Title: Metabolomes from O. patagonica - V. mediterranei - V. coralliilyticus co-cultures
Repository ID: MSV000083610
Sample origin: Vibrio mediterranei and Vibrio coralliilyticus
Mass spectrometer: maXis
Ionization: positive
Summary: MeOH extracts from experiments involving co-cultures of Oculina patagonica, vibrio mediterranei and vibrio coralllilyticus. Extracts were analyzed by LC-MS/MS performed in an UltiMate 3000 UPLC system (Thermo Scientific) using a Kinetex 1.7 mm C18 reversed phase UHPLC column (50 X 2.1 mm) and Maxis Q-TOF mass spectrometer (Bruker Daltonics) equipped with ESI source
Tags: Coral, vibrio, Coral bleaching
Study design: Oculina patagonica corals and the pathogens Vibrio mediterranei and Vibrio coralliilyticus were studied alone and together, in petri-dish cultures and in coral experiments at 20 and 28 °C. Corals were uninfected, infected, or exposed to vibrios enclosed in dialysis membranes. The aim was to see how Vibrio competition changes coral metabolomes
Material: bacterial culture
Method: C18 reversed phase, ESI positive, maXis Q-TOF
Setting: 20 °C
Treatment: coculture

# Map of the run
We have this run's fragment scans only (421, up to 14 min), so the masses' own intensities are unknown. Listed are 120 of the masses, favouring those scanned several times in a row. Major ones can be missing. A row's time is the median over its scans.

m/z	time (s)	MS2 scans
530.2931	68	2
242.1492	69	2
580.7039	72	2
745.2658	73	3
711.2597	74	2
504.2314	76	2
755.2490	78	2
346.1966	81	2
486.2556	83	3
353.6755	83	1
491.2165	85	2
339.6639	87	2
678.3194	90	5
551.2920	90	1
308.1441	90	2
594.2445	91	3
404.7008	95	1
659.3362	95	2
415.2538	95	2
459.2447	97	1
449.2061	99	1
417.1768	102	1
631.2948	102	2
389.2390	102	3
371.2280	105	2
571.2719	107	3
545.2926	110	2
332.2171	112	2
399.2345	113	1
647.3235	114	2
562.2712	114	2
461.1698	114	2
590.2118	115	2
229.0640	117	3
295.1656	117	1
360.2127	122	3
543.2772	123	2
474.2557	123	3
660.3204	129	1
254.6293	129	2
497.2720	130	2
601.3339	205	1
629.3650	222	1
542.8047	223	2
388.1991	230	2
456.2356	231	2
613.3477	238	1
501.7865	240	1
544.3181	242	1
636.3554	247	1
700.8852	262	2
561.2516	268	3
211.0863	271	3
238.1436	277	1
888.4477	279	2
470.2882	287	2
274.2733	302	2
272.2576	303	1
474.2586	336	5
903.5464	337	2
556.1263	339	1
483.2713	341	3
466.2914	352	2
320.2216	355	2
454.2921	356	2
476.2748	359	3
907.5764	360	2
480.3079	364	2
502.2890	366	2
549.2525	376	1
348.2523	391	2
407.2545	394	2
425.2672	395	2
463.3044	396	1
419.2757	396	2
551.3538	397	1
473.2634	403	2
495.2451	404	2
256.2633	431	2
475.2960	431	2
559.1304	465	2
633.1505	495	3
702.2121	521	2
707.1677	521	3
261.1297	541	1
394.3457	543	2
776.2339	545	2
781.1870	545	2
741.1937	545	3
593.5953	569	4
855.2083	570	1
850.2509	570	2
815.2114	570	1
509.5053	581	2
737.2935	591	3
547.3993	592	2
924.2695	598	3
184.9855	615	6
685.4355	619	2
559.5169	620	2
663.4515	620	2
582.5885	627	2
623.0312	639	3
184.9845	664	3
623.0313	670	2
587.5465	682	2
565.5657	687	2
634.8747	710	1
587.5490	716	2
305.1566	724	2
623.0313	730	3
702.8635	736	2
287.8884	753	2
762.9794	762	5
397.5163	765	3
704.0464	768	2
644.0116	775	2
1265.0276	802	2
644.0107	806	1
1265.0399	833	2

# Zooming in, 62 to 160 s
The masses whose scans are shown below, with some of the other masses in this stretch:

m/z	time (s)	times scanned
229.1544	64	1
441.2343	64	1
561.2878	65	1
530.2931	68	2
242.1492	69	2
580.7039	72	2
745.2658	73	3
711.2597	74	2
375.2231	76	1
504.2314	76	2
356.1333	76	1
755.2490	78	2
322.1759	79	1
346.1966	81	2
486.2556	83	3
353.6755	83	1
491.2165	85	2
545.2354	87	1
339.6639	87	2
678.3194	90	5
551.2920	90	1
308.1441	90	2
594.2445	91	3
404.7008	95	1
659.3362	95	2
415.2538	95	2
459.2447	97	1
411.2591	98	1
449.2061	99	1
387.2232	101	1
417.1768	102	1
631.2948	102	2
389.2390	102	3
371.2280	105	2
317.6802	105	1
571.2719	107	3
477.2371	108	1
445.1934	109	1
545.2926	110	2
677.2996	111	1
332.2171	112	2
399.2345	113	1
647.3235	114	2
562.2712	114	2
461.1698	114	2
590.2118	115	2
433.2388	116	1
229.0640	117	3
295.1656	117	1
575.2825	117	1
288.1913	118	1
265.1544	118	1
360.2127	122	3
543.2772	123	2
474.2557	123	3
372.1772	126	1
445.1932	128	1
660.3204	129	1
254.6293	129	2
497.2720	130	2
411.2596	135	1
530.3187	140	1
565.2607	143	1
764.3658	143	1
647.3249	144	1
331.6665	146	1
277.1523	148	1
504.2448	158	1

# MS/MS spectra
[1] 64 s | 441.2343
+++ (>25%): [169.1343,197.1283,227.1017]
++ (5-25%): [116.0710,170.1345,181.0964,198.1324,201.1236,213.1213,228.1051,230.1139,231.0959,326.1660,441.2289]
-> Fragment formulas: 227.1017 C10H15N2O4+, 169.1343 C9H17N2O+. Likely formula C20H32N4O7 ([M+H]+, ion C20H33N4O7+). Confidence 0.95. Likely class: Polypeptides.
Possible structures for C20H32N4O7 [M+H]+ (probability):
- CC(C)C(NC(=O)C1CCCN1)C(=O)NC(CCC(=O)O)C(=O)N1CCCC1C(=O)O (in silico), p=22%
- not listed, p=78%

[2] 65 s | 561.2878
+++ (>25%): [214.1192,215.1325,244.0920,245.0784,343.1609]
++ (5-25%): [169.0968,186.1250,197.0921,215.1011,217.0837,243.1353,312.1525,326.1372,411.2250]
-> Assigned product ions: 326.1372 C14H20N3O6+, 244.0920 C9H14N3O5+, 214.1192 C9H16N3O3+, 169.0968 C8H13N2O2+. Likely formula C23H40N6O10 ([M+H]+, ion C23H41N6O10+). Confidence 0.97. Likely class: Carboxylic acids and derivatives.
Possible structures for C23H40N6O10 [M+H]+ (probability):
- CCC(C)C(NC(=O)C(CCC(=O)O)NC(=O)C(CC(N)=O)NC(=O)C(N)C(C)C)C(=O)NC(CO)C(=O)O (in silico), p=15%
- not listed, p=85%

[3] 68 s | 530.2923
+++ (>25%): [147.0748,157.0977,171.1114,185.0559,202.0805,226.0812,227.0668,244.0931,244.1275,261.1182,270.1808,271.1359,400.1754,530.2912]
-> Assigned product ions: 271.1359 C6H19N6O6+, 270.1808 C13H24N3O3+, 157.0977 C7H13N2O2+. Likely formula C22H39N7O8 ([M+H]+, ion C22H40N7O8+). Confidence 0.90. Likely class: Polypeptides.
Possible structures for C22H39N7O8 [M+H]+ (probability):
- CCC(C)C(N)C(=O)NCC(=O)NC(C(=O)NC(CC(N)=O)C(=O)NC(CCC(N)=O)C(=O)O)C(C)C, p=13%
- CC(C)CC(N)C(=O)NCC(=O)NC(C(=O)NC(CC(N)=O)C(=O)NC(CCC(N)=O)C(=O)O)C(C)C (in silico), p=3%
- not listed, p=84%

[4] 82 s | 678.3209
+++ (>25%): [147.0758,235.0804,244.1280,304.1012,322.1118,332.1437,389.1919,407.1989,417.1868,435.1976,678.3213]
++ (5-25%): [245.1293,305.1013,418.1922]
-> Tentative composition C29H44N9O10+. Confidence 0.61.

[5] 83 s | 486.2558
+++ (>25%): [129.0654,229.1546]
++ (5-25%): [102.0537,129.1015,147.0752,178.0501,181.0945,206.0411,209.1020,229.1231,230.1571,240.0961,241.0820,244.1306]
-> Likely formula C21H35N5O8 ([M+H]+, ion C21H36N5O8+). A better scan would help confirm this. Confidence 0.93.

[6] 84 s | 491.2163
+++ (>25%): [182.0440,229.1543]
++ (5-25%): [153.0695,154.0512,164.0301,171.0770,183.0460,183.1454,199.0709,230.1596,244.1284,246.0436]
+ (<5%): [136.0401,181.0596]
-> Fragments: 246.0436 C9H12NO5S+, 229.1543 C11H21N2O3+, 182.0440 C8H8NO4+, 171.0770 C7H11N2O3+. Likely formula C20H34N4O8S ([M+H]+, ion C20H35N4O8S+). Confidence 0.96. Likely class: Polypeptides.

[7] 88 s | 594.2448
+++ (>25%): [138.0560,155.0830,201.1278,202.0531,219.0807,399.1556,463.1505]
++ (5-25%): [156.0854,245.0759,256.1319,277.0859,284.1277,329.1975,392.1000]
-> Likely formula C23H39N5O11S ([M+H]+, ion C23H40N5O11S+). A better scan would help confirm this. Confidence 0.89.

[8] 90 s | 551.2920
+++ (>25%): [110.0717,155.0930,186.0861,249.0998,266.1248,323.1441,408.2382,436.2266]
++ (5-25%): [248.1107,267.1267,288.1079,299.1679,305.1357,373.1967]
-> Fragment formulas: 299.1679 C8H23N6O6+, 155.0930 C6H11N4O+, 110.0717 C5H8N3+. Likely formula C24H38N8O7 ([M+H]+, ion C24H39N8O7+). Confidence 0.95. Likely class: Polypeptides.
Possible structures for C24H38N8O7 [M+H]+ (probability):
- CCC(C)C(NC(=O)CNC(=O)C(CCC(N)=O)NC(=O)C(N)Cc1cnc[nH]1)C(=O)N1CCCC1C(=O)O (in silico), p=7%
- CC(C)CC(NC(=O)CNC(=O)C(CCC(N)=O)NC(=O)C(N)Cc1cnc[nH]1)C(=O)N1CCCC1C(=O)O (in silico), p=5%
- not listed, p=88%

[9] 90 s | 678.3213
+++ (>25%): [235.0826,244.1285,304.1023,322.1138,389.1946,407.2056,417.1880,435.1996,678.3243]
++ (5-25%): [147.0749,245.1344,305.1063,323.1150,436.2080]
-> Tentative composition C29H44N9O10+. Confidence 0.61.

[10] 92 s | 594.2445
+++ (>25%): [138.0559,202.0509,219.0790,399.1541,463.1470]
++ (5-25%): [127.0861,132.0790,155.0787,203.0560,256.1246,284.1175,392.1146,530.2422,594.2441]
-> Likely formula C23H39N5O11S ([M+H]+, ion C23H40N5O11S+). A better scan would help confirm this. Confidence 0.89.

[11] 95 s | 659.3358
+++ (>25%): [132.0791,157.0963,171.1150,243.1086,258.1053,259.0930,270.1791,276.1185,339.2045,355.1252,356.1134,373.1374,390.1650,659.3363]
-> Assigned ions: 373.1374 C14H21N4O8+, 157.0963 C7H13N2O2+. Likely formula C27H46N8O11 ([M+H]+, ion C27H47N8O11+). Confidence 0.93. Likely class: Polypeptides.

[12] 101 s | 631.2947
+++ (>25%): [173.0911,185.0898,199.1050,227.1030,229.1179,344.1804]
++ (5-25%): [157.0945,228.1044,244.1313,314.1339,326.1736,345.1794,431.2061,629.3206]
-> Fragment formulas: 314.1339 C13H20N3O6+, 199.1050 C4H15N4O5+. Likely formula C26H42N6O12 ([M+H]+, ion C26H43N6O12+). Confidence 0.93. Likely class: Polypeptides.

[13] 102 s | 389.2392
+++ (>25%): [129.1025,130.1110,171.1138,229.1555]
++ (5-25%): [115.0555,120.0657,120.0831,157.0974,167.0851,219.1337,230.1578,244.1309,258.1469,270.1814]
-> Fragment formulas: 229.1555 C11H21N2O3+, 171.1138 C8H15N2O2+, 129.1025 C6H13N2O+, 120.0657 C4H10NO3+. Tentative composition C17H33N4O6+. Confidence 0.51.
Possible structures for C17H32N4O6 [M+H]+ (probability):
- CC(N)C(=O)NC(C(=O)NC(C(=O)NC(C(=O)O)C(C)O)C(C)C)C(C)C, p=15%
- not listed, p=85%

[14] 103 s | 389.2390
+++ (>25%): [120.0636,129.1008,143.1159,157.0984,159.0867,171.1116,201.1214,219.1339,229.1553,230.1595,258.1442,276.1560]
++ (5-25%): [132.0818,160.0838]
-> Assigned product ions: 229.1553 C11H21N2O3+, 171.1116 C8H15N2O2+. Tentative composition C17H33N4O6+. Confidence 0.58.
Possible structures for C17H32N4O6 [M+H]+ (probability):
- CC(N)C(=O)NC(C(=O)NC(C(=O)NC(C(=O)O)C(C)O)C(C)C)C(C)C, p=21%
- CC(N)C(=O)NC(C(=O)NC(C(=O)NC(C(=O)O)C(C)C)C(C)O)C(C)C, p=4%
- not listed, p=75%

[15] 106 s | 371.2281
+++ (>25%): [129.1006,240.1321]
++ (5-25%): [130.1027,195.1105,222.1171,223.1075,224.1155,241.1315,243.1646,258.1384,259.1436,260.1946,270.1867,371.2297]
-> The ion is C17H31N4O5+. A better scan would help confirm this.

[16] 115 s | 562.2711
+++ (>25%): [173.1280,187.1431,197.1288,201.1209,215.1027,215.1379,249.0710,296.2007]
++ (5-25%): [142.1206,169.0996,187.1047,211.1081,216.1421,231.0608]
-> Peaks explained: 296.2007 C20H26NO+, 231.0608 C8H11N2O6+, 215.1027 C9H15N2O4+, 211.1081 C10H15N2O3+, 197.1288 C10H17N2O2+, 173.1280 C8H17N2O2+. Likely formula C23H39N5O11 ([M+H]+, ion C23H40N5O11+). Confidence 0.96. Likely class: Carboxylic acids and derivatives.

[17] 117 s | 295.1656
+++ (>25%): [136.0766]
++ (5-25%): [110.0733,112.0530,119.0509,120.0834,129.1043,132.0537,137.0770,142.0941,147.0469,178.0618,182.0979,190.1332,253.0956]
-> Fragment formulas: 182.0979 C13H12N+, 136.0766 C8H10NO+. Likely formula C15H22N2O4 ([M+H]+, ion C15H23N2O4+). Confidence 0.95. Likely class: Carboxylic acids and derivatives.

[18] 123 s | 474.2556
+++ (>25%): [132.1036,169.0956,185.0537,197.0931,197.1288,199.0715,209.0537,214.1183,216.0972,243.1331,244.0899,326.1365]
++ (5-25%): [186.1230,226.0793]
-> Assigned ions: 243.1331 C11H19N2O4+, 214.1183 C9H16N3O3+, 197.1288 C10H17N2O2+. Likely formula C20H35N5O8 ([M+H]+, ion C20H36N5O8+). Confidence 0.95.
Possible structures for C20H35N5O8 [M+H]+ (probability):
- CC(C)CC(NC(=O)C(CCC(=O)O)NC(=O)C(CC(N)=O)NC(=O)C(N)C(C)C)C(=O)O (in silico), p=11%
- CCC(C)C(NC(=O)C(CCC(=O)O)NC(=O)C(CC(N)=O)NC(=O)C(N)C(C)C)C(=O)O (in silico), p=4%
- not listed, p=85%

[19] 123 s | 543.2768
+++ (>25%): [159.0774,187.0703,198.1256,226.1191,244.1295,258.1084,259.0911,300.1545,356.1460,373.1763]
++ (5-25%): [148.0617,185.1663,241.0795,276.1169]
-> Fragments: 373.1763 C20H25N2O5+, 258.1084 C10H16N3O5+, 226.1191 C10H16N3O3+. Likely formula C23H38N6O9 ([M+H]+, ion C23H39N6O9+). Confidence 0.93.

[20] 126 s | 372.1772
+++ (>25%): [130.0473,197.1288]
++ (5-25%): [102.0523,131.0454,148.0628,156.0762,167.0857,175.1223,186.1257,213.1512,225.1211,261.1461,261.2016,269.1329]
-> Likely formula C16H25N3O7 ([M+H]+, ion C16H26N3O7+). A better scan would help confirm this. Confidence 0.78.
Possible structures for C16H25N3O7 [M+H]+ (probability):
- CC(C)CC(NC(=O)C1CCC(=O)N1)C(=O)NC(CCC(=O)O)C(=O)O (in silico), p=9%
- CCC(C)C(NC(=O)C1CCC(=O)N1)C(=O)NC(CCC(=O)O)C(=O)O (in silico), p=3%
- not listed, p=88%

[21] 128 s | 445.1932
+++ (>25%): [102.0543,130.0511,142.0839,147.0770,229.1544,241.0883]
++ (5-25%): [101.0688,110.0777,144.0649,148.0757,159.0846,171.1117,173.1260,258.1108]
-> By mass alone: 102.0543 C4H8NO2+. No formula scored well. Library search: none.

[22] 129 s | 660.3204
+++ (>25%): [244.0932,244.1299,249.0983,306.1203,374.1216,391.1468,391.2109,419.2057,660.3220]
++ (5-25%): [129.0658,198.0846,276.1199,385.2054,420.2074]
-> Peaks explained: 391.1468 C14H23N4O9+, 374.1216 C14H20N3O9+, 129.0658 C5H9N2O2+. Likely formula C27H45N7O12 ([M+H]+, ion C27H46N7O12+). Confidence 0.82.

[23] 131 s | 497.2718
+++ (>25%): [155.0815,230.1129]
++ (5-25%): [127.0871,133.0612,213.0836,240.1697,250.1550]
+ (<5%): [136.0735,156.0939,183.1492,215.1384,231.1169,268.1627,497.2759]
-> Assigned product ions: 230.1129 C9H16N3O4+, 213.0836 C4H13N4O6+, 155.0815 C7H11N2O2+, 127.0871 C6H11N2O+. Tentatively CCC(C)C(NC(=O)C1CCCN1C(=O)CN)C(=O)N1CCCC1C(=O)NC(CC(N)=O)C(=O)O or a related isomer (C22H36N6O7, [M+H]+). Confidence 0.52. Likely class: Polypeptides.

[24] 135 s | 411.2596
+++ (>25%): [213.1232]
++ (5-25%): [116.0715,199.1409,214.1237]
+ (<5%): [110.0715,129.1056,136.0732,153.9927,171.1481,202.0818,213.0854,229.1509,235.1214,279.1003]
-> Assigned ions: 213.1232 C10H17N2O3+, 171.1481 C9H19N2O+, 116.0715 C5H10NO2+. Tentatively CC(C)C(N)C(=O)NC(C(=O)N1CCCC1C(=O)N1CCCC1C(=O)O)C(C)C or a related isomer (C20H34N4O5, [M+H]+). Confidence 0.52. Likely class: Polypeptides.
Possible structures for C20H34N4O5 [M+H]+ (probability):
- CC(C)C(N)C(=O)NC(C(=O)N1CCCC1C(=O)N1CCCC1C(=O)O)C(C)C, p=44%
- not listed, p=56%

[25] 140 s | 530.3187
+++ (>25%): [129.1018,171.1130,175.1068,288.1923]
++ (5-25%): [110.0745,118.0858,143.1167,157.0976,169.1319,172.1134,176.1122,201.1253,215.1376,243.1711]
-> By mass alone: 118.0858 C5H12NO2+. No formula scored well. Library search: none.

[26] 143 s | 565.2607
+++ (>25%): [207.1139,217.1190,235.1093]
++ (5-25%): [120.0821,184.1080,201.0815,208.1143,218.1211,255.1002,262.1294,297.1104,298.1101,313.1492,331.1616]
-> Fragment formulas: 331.1616 C13H23N4O6+, 235.1093 C12H15N2O3+, 207.1139 C11H15N2O2+, 184.1080 C8H14N3O2+, 120.0821 C8H10N+. Likely formula C25H36N6O9 ([M+H]+, ion C25H37N6O9+). Confidence 0.94. Likely class: Polypeptides.
Possible structures for C25H36N6O9 [M+H]+ (probability):
- CC(O)C(NC(=O)C1CCCN1C(=O)C(CC(N)=O)NC(=O)C(Cc1ccccc1)NC(=O)C(N)CO)C(=O)O (in silico), p=20%
- not listed, p=80%

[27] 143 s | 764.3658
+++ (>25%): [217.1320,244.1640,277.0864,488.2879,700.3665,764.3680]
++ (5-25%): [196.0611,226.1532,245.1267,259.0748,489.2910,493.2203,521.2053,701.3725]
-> Likely formula C35H53N7O10S ([M+H]+, ion C35H54N7O10S+). Confidence 0.95.

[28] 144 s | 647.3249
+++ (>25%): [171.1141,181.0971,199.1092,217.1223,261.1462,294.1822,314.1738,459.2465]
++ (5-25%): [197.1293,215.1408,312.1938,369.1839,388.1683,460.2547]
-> Fragments: 199.1092 C9H15N2O3+, 181.0971 C9H13N2O2+. Likely formula C27H46N6O12 ([M+H]+, ion C27H47N6O12+). Confidence 0.88. Likely class: Polypeptides.

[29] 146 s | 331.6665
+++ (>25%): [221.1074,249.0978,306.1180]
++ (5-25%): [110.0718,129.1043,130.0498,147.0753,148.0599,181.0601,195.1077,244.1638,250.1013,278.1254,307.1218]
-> By mass alone: 130.0498 C5H8NO3+. No formula scored well. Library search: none.

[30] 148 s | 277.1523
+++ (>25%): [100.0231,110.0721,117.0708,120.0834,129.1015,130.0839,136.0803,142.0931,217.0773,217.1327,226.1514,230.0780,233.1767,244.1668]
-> Precursor loses C2H4O2 to 217.1327. No formula scored well. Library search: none.

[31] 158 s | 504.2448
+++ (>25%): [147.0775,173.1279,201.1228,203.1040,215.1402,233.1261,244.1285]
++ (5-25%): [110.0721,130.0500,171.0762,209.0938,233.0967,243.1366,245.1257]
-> By mass alone: 130.0500 C5H8NO3+. No formula scored well. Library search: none.

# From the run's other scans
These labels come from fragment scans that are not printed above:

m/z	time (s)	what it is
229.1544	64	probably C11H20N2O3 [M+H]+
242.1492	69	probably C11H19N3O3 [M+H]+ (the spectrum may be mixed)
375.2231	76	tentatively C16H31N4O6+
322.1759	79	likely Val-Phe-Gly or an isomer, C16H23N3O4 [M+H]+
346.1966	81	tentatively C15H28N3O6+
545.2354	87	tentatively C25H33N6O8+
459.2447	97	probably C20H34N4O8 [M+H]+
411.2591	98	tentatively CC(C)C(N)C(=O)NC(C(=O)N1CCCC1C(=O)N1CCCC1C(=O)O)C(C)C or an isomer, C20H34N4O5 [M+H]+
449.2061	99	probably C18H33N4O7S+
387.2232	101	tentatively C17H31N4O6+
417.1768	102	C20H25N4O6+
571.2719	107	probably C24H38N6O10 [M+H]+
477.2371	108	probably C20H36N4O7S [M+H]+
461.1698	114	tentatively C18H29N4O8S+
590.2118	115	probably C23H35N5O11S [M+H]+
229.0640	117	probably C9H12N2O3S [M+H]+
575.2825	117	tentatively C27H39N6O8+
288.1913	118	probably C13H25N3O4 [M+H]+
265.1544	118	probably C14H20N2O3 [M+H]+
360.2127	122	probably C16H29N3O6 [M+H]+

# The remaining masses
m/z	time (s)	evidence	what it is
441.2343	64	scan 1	probably C20H32N4O7 [M+H]+
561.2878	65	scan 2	probably C23H40N6O10 [M+H]+
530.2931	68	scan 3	probably C22H39N7O8 [M+H]+
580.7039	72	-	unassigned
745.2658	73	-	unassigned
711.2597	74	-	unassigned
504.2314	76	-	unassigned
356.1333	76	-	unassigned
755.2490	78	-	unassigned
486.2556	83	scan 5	probably C21H35N5O8 [M+H]+
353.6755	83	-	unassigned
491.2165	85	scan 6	probably C20H34N4O8S [M+H]+
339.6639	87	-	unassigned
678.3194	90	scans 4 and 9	tentatively C29H44N9O10+
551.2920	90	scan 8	probably C24H38N8O7 [M+H]+
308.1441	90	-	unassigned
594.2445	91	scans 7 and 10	probably C23H39N5O11S [M+H]+
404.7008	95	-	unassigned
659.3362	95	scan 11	probably C27H46N8O11 [M+H]+
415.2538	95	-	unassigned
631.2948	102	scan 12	probably C26H42N6O12 [M+H]+
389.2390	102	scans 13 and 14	tentatively C17H33N4O6+
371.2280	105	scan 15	probably C17H31N4O5+
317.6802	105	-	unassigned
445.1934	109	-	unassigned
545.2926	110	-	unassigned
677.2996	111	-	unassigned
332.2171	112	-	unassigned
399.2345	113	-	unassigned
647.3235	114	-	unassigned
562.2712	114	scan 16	probably C23H39N5O11 [M+H]+
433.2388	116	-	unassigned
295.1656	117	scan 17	probably C15H22N2O4 [M+H]+
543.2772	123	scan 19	probably C23H38N6O9 [M+H]+
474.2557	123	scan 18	probably C20H35N5O8 [M+H]+
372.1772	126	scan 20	probably C16H25N3O7 [M+H]+
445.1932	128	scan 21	unassigned
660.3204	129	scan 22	probably C27H45N7O12 [M+H]+
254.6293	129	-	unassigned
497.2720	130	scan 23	tentatively CCC(C)C(NC(=O)C1CCCN1C(=O)CN)C(=O)N1CCCC1C(=O)NC(CC(N)=O)C(=O)O or an isomer, C22H36N6O7 [M+H]+
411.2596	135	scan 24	tentatively CC(C)C(N)C(=O)NC(C(=O)N1CCCC1C(=O)N1CCCC1C(=O)O)C(C)C or an isomer, C20H34N4O5 [M+H]+
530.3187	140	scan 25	unassigned
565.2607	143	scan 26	probably C25H36N6O9 [M+H]+
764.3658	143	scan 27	probably C35H53N7O10S [M+H]+
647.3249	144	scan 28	probably C27H46N6O12 [M+H]+
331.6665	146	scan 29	unassigned
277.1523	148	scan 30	unassigned
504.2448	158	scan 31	unassigned